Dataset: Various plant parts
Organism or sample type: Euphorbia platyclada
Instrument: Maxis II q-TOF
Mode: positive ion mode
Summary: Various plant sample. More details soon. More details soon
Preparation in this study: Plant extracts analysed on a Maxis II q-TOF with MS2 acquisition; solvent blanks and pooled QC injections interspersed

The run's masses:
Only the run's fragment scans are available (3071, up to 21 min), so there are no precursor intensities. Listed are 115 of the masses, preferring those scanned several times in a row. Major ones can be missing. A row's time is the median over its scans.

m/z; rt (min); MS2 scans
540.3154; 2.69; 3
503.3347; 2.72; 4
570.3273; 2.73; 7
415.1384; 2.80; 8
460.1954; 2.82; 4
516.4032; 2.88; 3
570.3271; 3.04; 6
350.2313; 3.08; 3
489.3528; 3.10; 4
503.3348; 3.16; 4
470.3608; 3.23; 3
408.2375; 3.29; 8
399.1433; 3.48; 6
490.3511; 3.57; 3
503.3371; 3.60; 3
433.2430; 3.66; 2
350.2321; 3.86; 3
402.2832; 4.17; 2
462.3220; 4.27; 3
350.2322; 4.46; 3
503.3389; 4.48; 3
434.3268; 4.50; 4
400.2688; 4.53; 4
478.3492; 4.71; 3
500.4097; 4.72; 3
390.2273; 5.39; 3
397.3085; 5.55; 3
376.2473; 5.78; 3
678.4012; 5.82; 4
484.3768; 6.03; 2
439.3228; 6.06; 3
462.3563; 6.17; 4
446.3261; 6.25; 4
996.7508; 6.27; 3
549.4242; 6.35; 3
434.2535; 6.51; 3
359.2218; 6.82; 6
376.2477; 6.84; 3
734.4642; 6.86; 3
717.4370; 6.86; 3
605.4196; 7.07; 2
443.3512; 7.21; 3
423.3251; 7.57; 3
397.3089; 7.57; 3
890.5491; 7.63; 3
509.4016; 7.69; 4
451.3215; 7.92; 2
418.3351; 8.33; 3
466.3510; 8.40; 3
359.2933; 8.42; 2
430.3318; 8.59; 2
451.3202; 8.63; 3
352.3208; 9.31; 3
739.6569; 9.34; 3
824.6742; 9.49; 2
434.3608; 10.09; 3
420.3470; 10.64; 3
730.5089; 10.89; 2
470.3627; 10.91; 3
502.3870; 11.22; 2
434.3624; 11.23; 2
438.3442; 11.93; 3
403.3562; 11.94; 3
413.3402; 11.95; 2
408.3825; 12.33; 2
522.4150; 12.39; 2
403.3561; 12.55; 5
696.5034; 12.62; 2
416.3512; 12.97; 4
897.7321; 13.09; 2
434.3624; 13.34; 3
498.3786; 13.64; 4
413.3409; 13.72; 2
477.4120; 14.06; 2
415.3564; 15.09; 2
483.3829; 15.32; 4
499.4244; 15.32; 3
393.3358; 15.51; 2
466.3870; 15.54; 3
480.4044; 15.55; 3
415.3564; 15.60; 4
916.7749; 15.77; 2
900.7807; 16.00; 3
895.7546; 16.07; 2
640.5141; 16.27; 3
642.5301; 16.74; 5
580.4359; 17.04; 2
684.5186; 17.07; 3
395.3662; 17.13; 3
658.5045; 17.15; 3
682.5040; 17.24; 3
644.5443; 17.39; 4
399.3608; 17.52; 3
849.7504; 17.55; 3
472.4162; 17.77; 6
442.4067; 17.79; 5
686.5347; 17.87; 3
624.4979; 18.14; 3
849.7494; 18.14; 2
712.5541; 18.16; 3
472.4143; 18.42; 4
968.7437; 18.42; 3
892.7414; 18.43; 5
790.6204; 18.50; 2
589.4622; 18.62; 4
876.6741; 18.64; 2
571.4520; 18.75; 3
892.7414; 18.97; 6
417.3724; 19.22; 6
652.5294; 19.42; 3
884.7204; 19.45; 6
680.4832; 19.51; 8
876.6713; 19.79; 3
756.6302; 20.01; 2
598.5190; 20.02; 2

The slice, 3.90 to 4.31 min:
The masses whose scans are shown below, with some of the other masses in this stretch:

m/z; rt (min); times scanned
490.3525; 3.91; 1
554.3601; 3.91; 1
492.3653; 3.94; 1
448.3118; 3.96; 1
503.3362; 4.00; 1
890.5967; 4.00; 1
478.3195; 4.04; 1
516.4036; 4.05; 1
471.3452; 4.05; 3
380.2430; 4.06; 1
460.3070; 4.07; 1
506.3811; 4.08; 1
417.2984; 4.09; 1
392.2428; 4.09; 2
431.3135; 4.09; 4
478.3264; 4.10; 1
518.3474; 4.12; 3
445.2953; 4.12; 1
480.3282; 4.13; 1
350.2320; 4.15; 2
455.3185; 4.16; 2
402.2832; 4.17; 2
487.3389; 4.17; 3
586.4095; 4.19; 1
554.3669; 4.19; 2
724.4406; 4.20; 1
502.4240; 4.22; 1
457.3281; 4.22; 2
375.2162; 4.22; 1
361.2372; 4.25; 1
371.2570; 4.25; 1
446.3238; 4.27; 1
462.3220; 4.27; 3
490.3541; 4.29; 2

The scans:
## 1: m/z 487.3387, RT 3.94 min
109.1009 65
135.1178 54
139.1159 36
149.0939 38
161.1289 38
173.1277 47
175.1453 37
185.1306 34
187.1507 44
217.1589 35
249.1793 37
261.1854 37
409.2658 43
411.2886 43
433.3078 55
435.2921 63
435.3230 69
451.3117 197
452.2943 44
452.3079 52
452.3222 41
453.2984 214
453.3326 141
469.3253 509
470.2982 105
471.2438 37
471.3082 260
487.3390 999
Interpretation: The ion is C30H47O5+. A better scan would help confirm this.
Peaks:
  487.3390 = precursor
  471.3082 = C29H43O5+ (CH4 lost)
  469.3253 = C30H45O4+ (H2O lost)
  453.2984 = C29H41O4+
  435.2921 = C29H39O3+
  433.3078 = C30H41O2+ (3 H2O lost)
  411.2886 = C27H39O3+ (C3H8O2 lost)
  261.1854 = C17H25O2+
  217.1589 = C15H21O+
  185.1306 = C14H17+
  149.0939 = C10H13O+
  135.1178 = C10H15+
  109.1009 = C8H13+

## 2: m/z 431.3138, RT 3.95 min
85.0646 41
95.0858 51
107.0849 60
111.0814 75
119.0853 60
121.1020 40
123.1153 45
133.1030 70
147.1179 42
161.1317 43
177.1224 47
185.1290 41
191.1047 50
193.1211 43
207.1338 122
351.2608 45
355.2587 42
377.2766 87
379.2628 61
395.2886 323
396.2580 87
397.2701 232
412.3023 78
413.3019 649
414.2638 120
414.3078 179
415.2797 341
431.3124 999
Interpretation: Best ion formula, uncertain: C27H43O4+.
Peaks:
  431.3124 = precursor
  415.2797 = C26H39O4+ (CH4 lost)
  413.3019 = C27H41O3+ (H2O lost)
  397.2701 = C26H37O3+
  379.2628 = C26H35O2+
  355.2587 = C24H35O2+ (C3H8O2 lost)
  193.1211 = C12H17O2+
  191.1047 = C12H15O2+
  147.1179 = C11H15+
  123.1153 = C9H15+
  119.0853 = C9H11+
  111.0814 = C7H11O+
  107.0849 = C8H11+
  95.0858 = C7H11+
  85.0646 = C5H9O+

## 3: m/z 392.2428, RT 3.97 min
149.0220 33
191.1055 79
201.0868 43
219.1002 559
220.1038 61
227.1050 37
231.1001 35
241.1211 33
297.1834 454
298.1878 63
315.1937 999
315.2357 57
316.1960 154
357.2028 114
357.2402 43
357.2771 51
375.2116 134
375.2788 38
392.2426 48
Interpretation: C22H34NO5+; most likely C22H30O5 as [M+NH4]+. No structure assigned.
Peaks:
  392.2426 = precursor
  375.2116 = C22H31O5+ (NH3 lost)
  357.2028 = C22H29O4+ (H2O + NH3 lost)
  315.1937 = C20H27O3+ (C2H7NO2 lost)
  297.1834 = C20H25O2+
  219.1002 = C13H15O3+
  191.1055 = C12H15O2+

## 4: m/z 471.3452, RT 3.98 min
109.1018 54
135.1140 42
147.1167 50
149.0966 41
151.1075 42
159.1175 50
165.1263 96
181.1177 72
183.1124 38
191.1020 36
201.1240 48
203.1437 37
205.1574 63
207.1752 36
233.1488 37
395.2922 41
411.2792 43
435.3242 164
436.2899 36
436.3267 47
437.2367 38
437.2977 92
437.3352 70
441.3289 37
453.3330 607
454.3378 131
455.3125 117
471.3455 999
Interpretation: Best ion formula, uncertain: C30H47O4+.
Peaks:
  471.3455 = precursor
  455.3125 = C29H43O4+ (CH4 lost)
  453.3330 = C30H45O3+ (H2O lost)
  435.3242 = C30H43O2+ (2 H2O lost)
  395.2922 = C27H39O2+ (C3H8O2 lost)
  207.1752 = C14H23O+
  205.1574 = C14H21O+
  203.1437 = C14H19O+
  165.1263 = C11H17O+
  159.1175 = C12H15+
  149.0966 = C10H13O+
  147.1167 = C11H15+
  109.1018 = C8H13+

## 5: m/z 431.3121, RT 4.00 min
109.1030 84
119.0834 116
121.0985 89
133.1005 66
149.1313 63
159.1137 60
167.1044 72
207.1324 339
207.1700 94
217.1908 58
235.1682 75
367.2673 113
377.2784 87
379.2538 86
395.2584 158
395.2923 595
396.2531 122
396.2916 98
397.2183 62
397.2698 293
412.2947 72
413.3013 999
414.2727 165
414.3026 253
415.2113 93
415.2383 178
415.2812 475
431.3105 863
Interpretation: Best ion formula, uncertain: C27H43O4+. This ion alone may not settle the call.
Peaks:
  431.3105 = precursor
  415.2812 = C26H39O4+ (CH4 lost)
  413.3013 = C27H41O3+ (H2O lost)
  397.2698 = C26H37O3+
  395.2923 = C27H39O2+ (2 H2O lost)
  235.1682 = C15H23O2+
  167.1044 = C10H15O2+
  119.0834 = C9H11+

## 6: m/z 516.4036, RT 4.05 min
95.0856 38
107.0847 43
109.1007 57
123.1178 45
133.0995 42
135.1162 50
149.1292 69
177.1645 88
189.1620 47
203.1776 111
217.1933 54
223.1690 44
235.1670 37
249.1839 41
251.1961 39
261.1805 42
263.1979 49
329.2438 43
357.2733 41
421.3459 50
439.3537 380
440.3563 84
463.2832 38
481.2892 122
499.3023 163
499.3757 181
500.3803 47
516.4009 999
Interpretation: C32H54NO4+; most likely C32H50O4 as [M+NH4]+. No structure assigned.
Peaks:
  516.4009 = precursor
  499.3757 = C32H51O4+ (NH3 lost)
  439.3537 = C30H47O2+ (C2H7NO2 lost)
  421.3459 = C30H45O+
  329.2438 = C22H33O2+
  263.1979 = C17H27O2+
  249.1839 = C16H25O2+
  235.1670 = C15H23O2+
  223.1690 = C14H23O2+
  135.1162 = C10H15+
  123.1178 = C9H15+
  109.1007 = C8H13+
  107.0847 = C8H11+
  95.0856 = C7H11+

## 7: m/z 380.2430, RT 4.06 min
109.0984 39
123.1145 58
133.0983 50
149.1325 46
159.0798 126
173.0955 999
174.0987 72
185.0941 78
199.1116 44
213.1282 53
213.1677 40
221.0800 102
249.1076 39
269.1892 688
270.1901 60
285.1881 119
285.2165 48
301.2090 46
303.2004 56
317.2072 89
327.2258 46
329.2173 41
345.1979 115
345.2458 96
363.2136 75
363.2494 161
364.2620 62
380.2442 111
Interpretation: Best ion formula, uncertain: C21H34NO5+.
Peaks:
  380.2442 = precursor
  363.2136 = C21H31O5+ (NH3 lost)
  317.2072 = C20H29O3+ (CH5NO2 lost)
  269.1892 = C19H25O+
  221.0800 = C12H13O4+
  199.1116 = C14H15O+
  185.0941 = C13H13O+
  173.0955 = C12H13O+
  159.0798 = C11H11O+

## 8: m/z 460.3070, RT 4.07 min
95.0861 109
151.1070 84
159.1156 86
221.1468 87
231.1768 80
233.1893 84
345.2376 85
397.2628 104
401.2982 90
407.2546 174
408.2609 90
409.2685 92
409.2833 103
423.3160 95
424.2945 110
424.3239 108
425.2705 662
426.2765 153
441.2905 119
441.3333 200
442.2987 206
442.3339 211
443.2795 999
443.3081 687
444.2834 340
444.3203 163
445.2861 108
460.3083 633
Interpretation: Best ion formula, uncertain: C27H42NO5+.
Peaks:
  460.3083 = precursor
  443.2795 = C27H39O5+ (NH3 lost)
  442.2987 = C27H40NO4+ (H2O lost)
  425.2705 = C27H37O4+ (H2O + NH3 lost)
  407.2546 = C27H35O3+ (2 H2O + NH3 lost)
  345.2376 = C22H33O3+
  233.1893 = C16H25O+
  159.1156 = C12H15+
  95.0861 = C7H11+

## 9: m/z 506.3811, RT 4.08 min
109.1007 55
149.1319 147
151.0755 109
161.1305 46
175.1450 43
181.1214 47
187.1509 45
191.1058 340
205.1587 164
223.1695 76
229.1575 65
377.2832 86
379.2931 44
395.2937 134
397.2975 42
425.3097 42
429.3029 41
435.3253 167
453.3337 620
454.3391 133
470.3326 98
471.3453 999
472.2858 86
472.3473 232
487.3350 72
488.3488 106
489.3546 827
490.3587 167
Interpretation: Best ion formula, uncertain: C30H52NO5+. A better scan would help confirm this.
Peaks:
  489.3546 = C30H49O5+ (NH3 lost)
  471.3453 = C30H47O4+ (H2O + NH3 lost)
  453.3337 = C30H45O3+ (2 H2O + NH3 lost)
  435.3253 = C30H43O2+
  429.3029 = C27H41O4+
  395.2937 = C27H39O2+
  377.2832 = C27H37O+
  229.1575 = C16H21O+
  223.1695 = C14H23O2+
  205.1587 = C14H21O+
  191.1058 = C12H15O2+
  181.1214 = C11H17O2+
  151.0755 = C9H11O2+
  109.1007 = C8H13+

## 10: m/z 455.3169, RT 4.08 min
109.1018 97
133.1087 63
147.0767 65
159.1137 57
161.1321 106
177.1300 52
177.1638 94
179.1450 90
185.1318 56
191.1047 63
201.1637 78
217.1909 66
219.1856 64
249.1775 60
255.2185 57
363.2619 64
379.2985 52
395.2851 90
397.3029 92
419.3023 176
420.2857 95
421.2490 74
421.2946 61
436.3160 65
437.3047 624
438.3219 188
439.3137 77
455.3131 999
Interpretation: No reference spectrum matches. No formula scored well. Mass differences fit H2O to 437.3047. By mass alone: 109.1018 C8H13+.

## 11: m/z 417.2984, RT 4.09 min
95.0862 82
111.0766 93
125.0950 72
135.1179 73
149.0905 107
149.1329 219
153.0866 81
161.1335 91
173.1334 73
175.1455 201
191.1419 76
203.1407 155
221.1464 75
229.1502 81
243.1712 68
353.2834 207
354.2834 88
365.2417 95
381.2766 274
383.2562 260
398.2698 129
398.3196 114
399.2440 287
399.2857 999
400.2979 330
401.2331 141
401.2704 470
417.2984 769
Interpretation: Best ion formula, uncertain: C26H41O4+.
Peaks:
  417.2984 = precursor
  401.2704 = C25H37O4+ (CH4 lost)
  399.2857 = C26H39O3+ (H2O lost)
  383.2562 = C25H35O3+
  381.2766 = C26H37O2+ (2 H2O lost)
  353.2834 = C25H37O+ (CH2O2 + H2O lost)
  243.1712 = C17H23O+
  203.1407 = C14H19O+
  191.1419 = C13H19O+
  173.1334 = C13H17+
  135.1179 = C10H15+
  125.0950 = C8H13O+
  95.0862 = C7H11+

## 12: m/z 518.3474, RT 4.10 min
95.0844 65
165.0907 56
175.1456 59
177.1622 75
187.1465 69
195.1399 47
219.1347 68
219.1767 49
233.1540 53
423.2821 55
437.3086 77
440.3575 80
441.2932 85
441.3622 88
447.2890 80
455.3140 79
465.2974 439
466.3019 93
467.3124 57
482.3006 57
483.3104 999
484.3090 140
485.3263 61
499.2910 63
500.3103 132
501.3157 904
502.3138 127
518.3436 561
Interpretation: C30H48NO6+; most likely C30H44O6 as [M+NH4]+. No structure assigned.
Peaks:
  518.3436 = precursor
  502.3138 = C29H44NO6+ (CH4 lost)
  501.3157 = C30H45O6+ (NH3 lost)
  484.3090 = C29H42NO5+
  483.3104 = C30H43O5+ (H2O + NH3 lost)
  465.2974 = C30H41O4+ (2 H2O + NH3 lost)
  455.3140 = C29H43O4+ (CH5NO2 lost)
  447.2890 = C30H39O3+
  437.3086 = C29H41O3+
  233.1540 = C15H21O2+
  195.1399 = C12H19O2+
  187.1465 = C14H19+
  165.0907 = C10H13O2+
  95.0844 = C7H11+

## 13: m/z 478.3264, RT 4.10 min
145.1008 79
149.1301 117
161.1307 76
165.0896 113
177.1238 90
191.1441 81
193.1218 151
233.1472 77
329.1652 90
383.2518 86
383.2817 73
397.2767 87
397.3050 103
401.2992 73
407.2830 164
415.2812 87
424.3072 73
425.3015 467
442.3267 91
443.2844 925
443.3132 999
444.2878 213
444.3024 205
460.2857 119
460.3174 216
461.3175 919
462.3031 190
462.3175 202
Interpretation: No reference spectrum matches. No formula scored well. Mass differences fit H2O to 460.3174.

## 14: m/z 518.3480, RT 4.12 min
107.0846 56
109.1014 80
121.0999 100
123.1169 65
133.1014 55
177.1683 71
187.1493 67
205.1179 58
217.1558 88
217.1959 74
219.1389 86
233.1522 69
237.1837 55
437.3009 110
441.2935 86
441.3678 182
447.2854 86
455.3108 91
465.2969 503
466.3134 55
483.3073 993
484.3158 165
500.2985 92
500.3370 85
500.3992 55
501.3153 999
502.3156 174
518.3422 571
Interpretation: The ion is C30H48NO6+.
Peaks:
  518.3422 = precursor
  502.3156 = C29H44NO6+ (CH4 lost)
  501.3153 = C30H45O6+ (NH3 lost)
  500.3370 = C30H46NO5+ (H2O lost)
  483.3073 = C30H43O5+ (H2O + NH3 lost)
  466.3134 = C26H44NO6+ (C4H4 lost)
  465.2969 = C30H41O4+ (2 H2O + NH3 lost)
  455.3108 = C29H43O4+ (CH5NO2 lost)
  447.2854 = C30H39O3+
  437.3009 = C29H41O3+
  237.1837 = C15H25O2+
  233.1522 = C15H21O2+
  219.1389 = C14H19O2+
  217.1558 = C15H21O+
  187.1493 = C14H19+
  123.1169 = C9H15+
  109.1014 = C8H13+
  107.0846 = C8H11+

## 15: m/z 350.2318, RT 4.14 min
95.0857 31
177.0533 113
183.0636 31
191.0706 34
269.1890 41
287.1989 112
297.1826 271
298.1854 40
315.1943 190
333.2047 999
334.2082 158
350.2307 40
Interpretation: The ion is C20H32NO4+.
Peaks:
  350.2307 = precursor
  333.2047 = C20H29O4+ (NH3 lost)
  315.1943 = C20H27O3+ (H2O + NH3 lost)
  297.1826 = C20H25O2+ (2 H2O + NH3 lost)
  287.1989 = C19H27O2+ (CH5NO2 lost)
  269.1890 = C19H25O+
  177.0533 = C10H9O3+

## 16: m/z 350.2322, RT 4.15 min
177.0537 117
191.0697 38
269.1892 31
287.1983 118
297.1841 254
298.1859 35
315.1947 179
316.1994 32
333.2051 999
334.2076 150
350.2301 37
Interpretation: The ion is C20H32NO4+.
Peaks:
  350.2301 = precursor
  333.2051 = C20H29O4+ (NH3 lost)
  315.1947 = C20H27O3+ (H2O + NH3 lost)
  297.1841 = C20H25O2+ (2 H2O + NH3 lost)
  287.1983 = C19H27O2+ (CH5NO2 lost)
  177.0537 = C10H9O3+

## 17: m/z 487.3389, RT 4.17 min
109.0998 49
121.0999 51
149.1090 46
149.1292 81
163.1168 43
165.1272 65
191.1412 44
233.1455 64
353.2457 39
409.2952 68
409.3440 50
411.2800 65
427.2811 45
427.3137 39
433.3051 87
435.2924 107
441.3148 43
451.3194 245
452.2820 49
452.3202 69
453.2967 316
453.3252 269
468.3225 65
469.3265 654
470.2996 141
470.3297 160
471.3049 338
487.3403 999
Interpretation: The ion is C30H47O5+. A better scan would help confirm this.
Peaks:
  487.3403 = precursor
  471.3049 = C29H43O5+ (CH4 lost)
  469.3265 = C30H45O4+ (H2O lost)
  453.2967 = C29H41O4+
  451.3194 = C30H43O3+ (2 H2O lost)
  435.2924 = C29H39O3+
  433.3051 = C30H41O2+ (3 H2O lost)
  427.2811 = C27H39O4+ (C3H8O lost)
  409.3440 = C29H45O+ (CH2O4 lost)
  409.2952 = C24H41O5+ (C6H6 lost)
  353.2457 = C24H33O2+
  191.1412 = C13H19O+
  165.1272 = C11H17O+
  109.0998 = C8H13+
Structure candidates for C30H46O5 [M+H]+, most likely first:
  Quillaic acid, CC1(C)CCC2(C(=O)O)C(O)CC3(C)C(=CCC4C5(C)CCC(O)C(C)(C=O)C5CCC43C)C2C1: 0.21
  something else: 0.79

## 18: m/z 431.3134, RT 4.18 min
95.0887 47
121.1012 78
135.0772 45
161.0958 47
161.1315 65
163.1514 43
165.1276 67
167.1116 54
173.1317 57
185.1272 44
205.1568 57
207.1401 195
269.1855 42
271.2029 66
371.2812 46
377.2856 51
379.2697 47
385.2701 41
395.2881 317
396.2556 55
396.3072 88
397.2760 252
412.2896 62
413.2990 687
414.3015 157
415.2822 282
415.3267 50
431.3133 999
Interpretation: The ion is C27H43O4+. A better scan would help confirm this.

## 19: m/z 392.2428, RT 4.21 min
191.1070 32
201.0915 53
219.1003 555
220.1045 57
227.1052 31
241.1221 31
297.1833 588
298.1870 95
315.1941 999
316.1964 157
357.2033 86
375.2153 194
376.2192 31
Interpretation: C22H34NO5+; most likely C22H30O5 as [M+NH4]+. No structure assigned.
Peaks:
  375.2153 = C22H31O5+ (NH3 lost)
  357.2033 = C22H29O4+ (H2O + NH3 lost)
  315.1941 = C20H27O3+ (C2H7NO2 lost)
  297.1833 = C20H25O2+
  219.1003 = C13H15O3+
  201.0915 = C13H13O2+

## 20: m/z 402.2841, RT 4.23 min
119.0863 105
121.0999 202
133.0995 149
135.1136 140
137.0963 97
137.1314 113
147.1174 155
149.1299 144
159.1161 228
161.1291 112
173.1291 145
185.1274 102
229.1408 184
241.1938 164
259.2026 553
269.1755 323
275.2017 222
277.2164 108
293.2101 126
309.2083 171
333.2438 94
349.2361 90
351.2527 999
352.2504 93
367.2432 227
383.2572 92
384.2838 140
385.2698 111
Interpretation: C21H40NO6+; most likely C21H36O6 as [M+NH4]+. No structure assigned.
Peaks:
  367.2432 = C21H35O5+ (H2O + NH3 lost)
  352.2504 = C20H34NO4+
  349.2361 = C21H33O4+ (2 H2O + NH3 lost)
  309.2083 = C18H29O4+
  293.2101 = C18H29O3+
  277.2164 = C18H29O2+
  275.2017 = C18H27O2+
  269.1755 = C15H25O4+
  259.2026 = C18H27O+
  241.1938 = C18H25+
  229.1408 = C12H21O4+
  159.1161 = C12H15+
  147.1174 = C11H15+
  137.0963 = C9H13O+
  119.0863 = C9H11+

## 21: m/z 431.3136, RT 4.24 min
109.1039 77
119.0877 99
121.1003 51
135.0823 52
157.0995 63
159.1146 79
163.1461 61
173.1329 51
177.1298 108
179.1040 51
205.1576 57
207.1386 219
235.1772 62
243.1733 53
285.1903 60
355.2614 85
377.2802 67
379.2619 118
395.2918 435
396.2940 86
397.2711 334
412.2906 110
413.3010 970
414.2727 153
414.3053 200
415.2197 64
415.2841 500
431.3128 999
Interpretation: Best ion formula, uncertain: C27H43O4+.
Peaks:
  431.3128 = precursor
  415.2841 = C26H39O4+ (CH4 lost)
  413.3010 = C27H41O3+ (H2O lost)
  397.2711 = C26H37O3+
  395.2918 = C27H39O2+ (2 H2O lost)
  379.2619 = C26H35O2+
  377.2802 = C27H37O+ (3 H2O lost)
  355.2614 = C24H35O2+ (C3H8O2 lost)
  243.1733 = C17H23O+
  207.1386 = C13H19O2+
  205.1576 = C14H21O+
  173.1329 = C13H17+
  163.1461 = C12H19+
  157.0995 = C12H13+

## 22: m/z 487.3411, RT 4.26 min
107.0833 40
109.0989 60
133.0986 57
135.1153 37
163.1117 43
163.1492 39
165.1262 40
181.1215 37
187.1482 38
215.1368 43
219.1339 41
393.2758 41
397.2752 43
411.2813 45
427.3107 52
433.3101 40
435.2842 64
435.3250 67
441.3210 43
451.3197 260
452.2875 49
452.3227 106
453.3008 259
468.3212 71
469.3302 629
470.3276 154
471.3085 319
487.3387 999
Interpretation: The ion is C30H47O5+.
Peaks:
  487.3387 = precursor
  471.3085 = C29H43O5+ (CH4 lost)
  469.3302 = C30H45O4+ (H2O lost)
  453.3008 = C29H41O4+
  451.3197 = C30H43O3+ (2 H2O lost)
  435.2842 = C29H39O3+
  433.3101 = C30H41O2+ (3 H2O lost)
  397.2752 = C26H37O3+ (C4H10O2 lost)
  393.2758 = C27H37O2+
  187.1482 = C14H19+
  181.1215 = C11H17O2+
  165.1262 = C11H17O+
  163.1492 = C12H19+
  163.1117 = C11H15O+
  135.1153 = C10H15+

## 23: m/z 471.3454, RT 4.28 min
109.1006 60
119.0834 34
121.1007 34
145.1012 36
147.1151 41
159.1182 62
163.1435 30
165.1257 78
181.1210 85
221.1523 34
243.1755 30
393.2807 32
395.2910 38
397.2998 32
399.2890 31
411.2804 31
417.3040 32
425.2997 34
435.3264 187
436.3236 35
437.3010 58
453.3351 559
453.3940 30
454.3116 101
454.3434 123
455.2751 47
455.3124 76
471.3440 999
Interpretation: The ion is C30H47O4+.
Peaks:
  471.3440 = precursor
  455.3124 = C29H43O4+ (CH4 lost)
  453.3351 = C30H45O3+ (H2O lost)
  437.3010 = C29H41O3+
  435.3264 = C30H43O2+ (2 H2O lost)
  425.2997 = C28H41O3+ (C2H6O lost)
  417.3040 = C26H41O4+ (C4H6 lost)
  399.2890 = C26H39O3+ (C4H8O lost)
  395.2910 = C27H39O2+ (C3H8O2 lost)
  393.2807 = C27H37O2+
  243.1755 = C17H23O+
  221.1523 = C14H21O2+
  181.1210 = C11H17O2+
  165.1257 = C11H17O+
  159.1182 = C12H15+
  147.1151 = C11H15+
  145.1012 = C11H13+
  109.1006 = C8H13+

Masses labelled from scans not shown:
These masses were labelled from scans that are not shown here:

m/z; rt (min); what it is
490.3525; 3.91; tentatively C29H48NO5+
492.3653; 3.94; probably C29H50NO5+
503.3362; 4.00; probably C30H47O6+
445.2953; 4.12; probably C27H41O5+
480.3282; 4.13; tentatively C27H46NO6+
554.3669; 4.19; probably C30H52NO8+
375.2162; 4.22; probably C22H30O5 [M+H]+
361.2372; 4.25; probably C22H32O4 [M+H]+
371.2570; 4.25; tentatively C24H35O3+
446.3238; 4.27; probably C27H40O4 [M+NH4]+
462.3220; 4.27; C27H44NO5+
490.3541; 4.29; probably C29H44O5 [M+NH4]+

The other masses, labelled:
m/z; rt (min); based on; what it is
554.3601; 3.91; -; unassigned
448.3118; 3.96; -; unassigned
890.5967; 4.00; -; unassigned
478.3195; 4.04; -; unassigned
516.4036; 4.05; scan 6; probably C32H50O4 [M+NH4]+
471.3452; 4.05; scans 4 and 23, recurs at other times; tentatively C30H47O4+ (perhaps background, or a peak's tail)
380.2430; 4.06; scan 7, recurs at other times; tentatively C21H34NO5+ (perhaps background, or a peak's tail)
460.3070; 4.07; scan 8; tentatively C27H42NO5+
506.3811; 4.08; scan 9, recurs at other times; tentatively C30H52NO5+ (perhaps background, or a peak's tail)
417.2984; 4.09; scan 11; tentatively C26H41O4+
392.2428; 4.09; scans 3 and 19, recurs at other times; probably C22H30O5 [M+NH4]+ (perhaps background, or a peak's tail)
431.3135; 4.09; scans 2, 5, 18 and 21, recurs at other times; tentatively C27H43O4+ (perhaps background, or a peak's tail)
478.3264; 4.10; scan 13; unassigned
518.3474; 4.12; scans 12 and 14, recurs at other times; probably C30H44O6 [M+NH4]+ (perhaps background, or a peak's tail)
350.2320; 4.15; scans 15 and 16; C20H32NO4+
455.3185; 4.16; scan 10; unassigned
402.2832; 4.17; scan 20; probably C21H36O6 [M+NH4]+
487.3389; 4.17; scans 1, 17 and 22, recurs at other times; probably C30H47O5+ (perhaps background, or a peak's tail)
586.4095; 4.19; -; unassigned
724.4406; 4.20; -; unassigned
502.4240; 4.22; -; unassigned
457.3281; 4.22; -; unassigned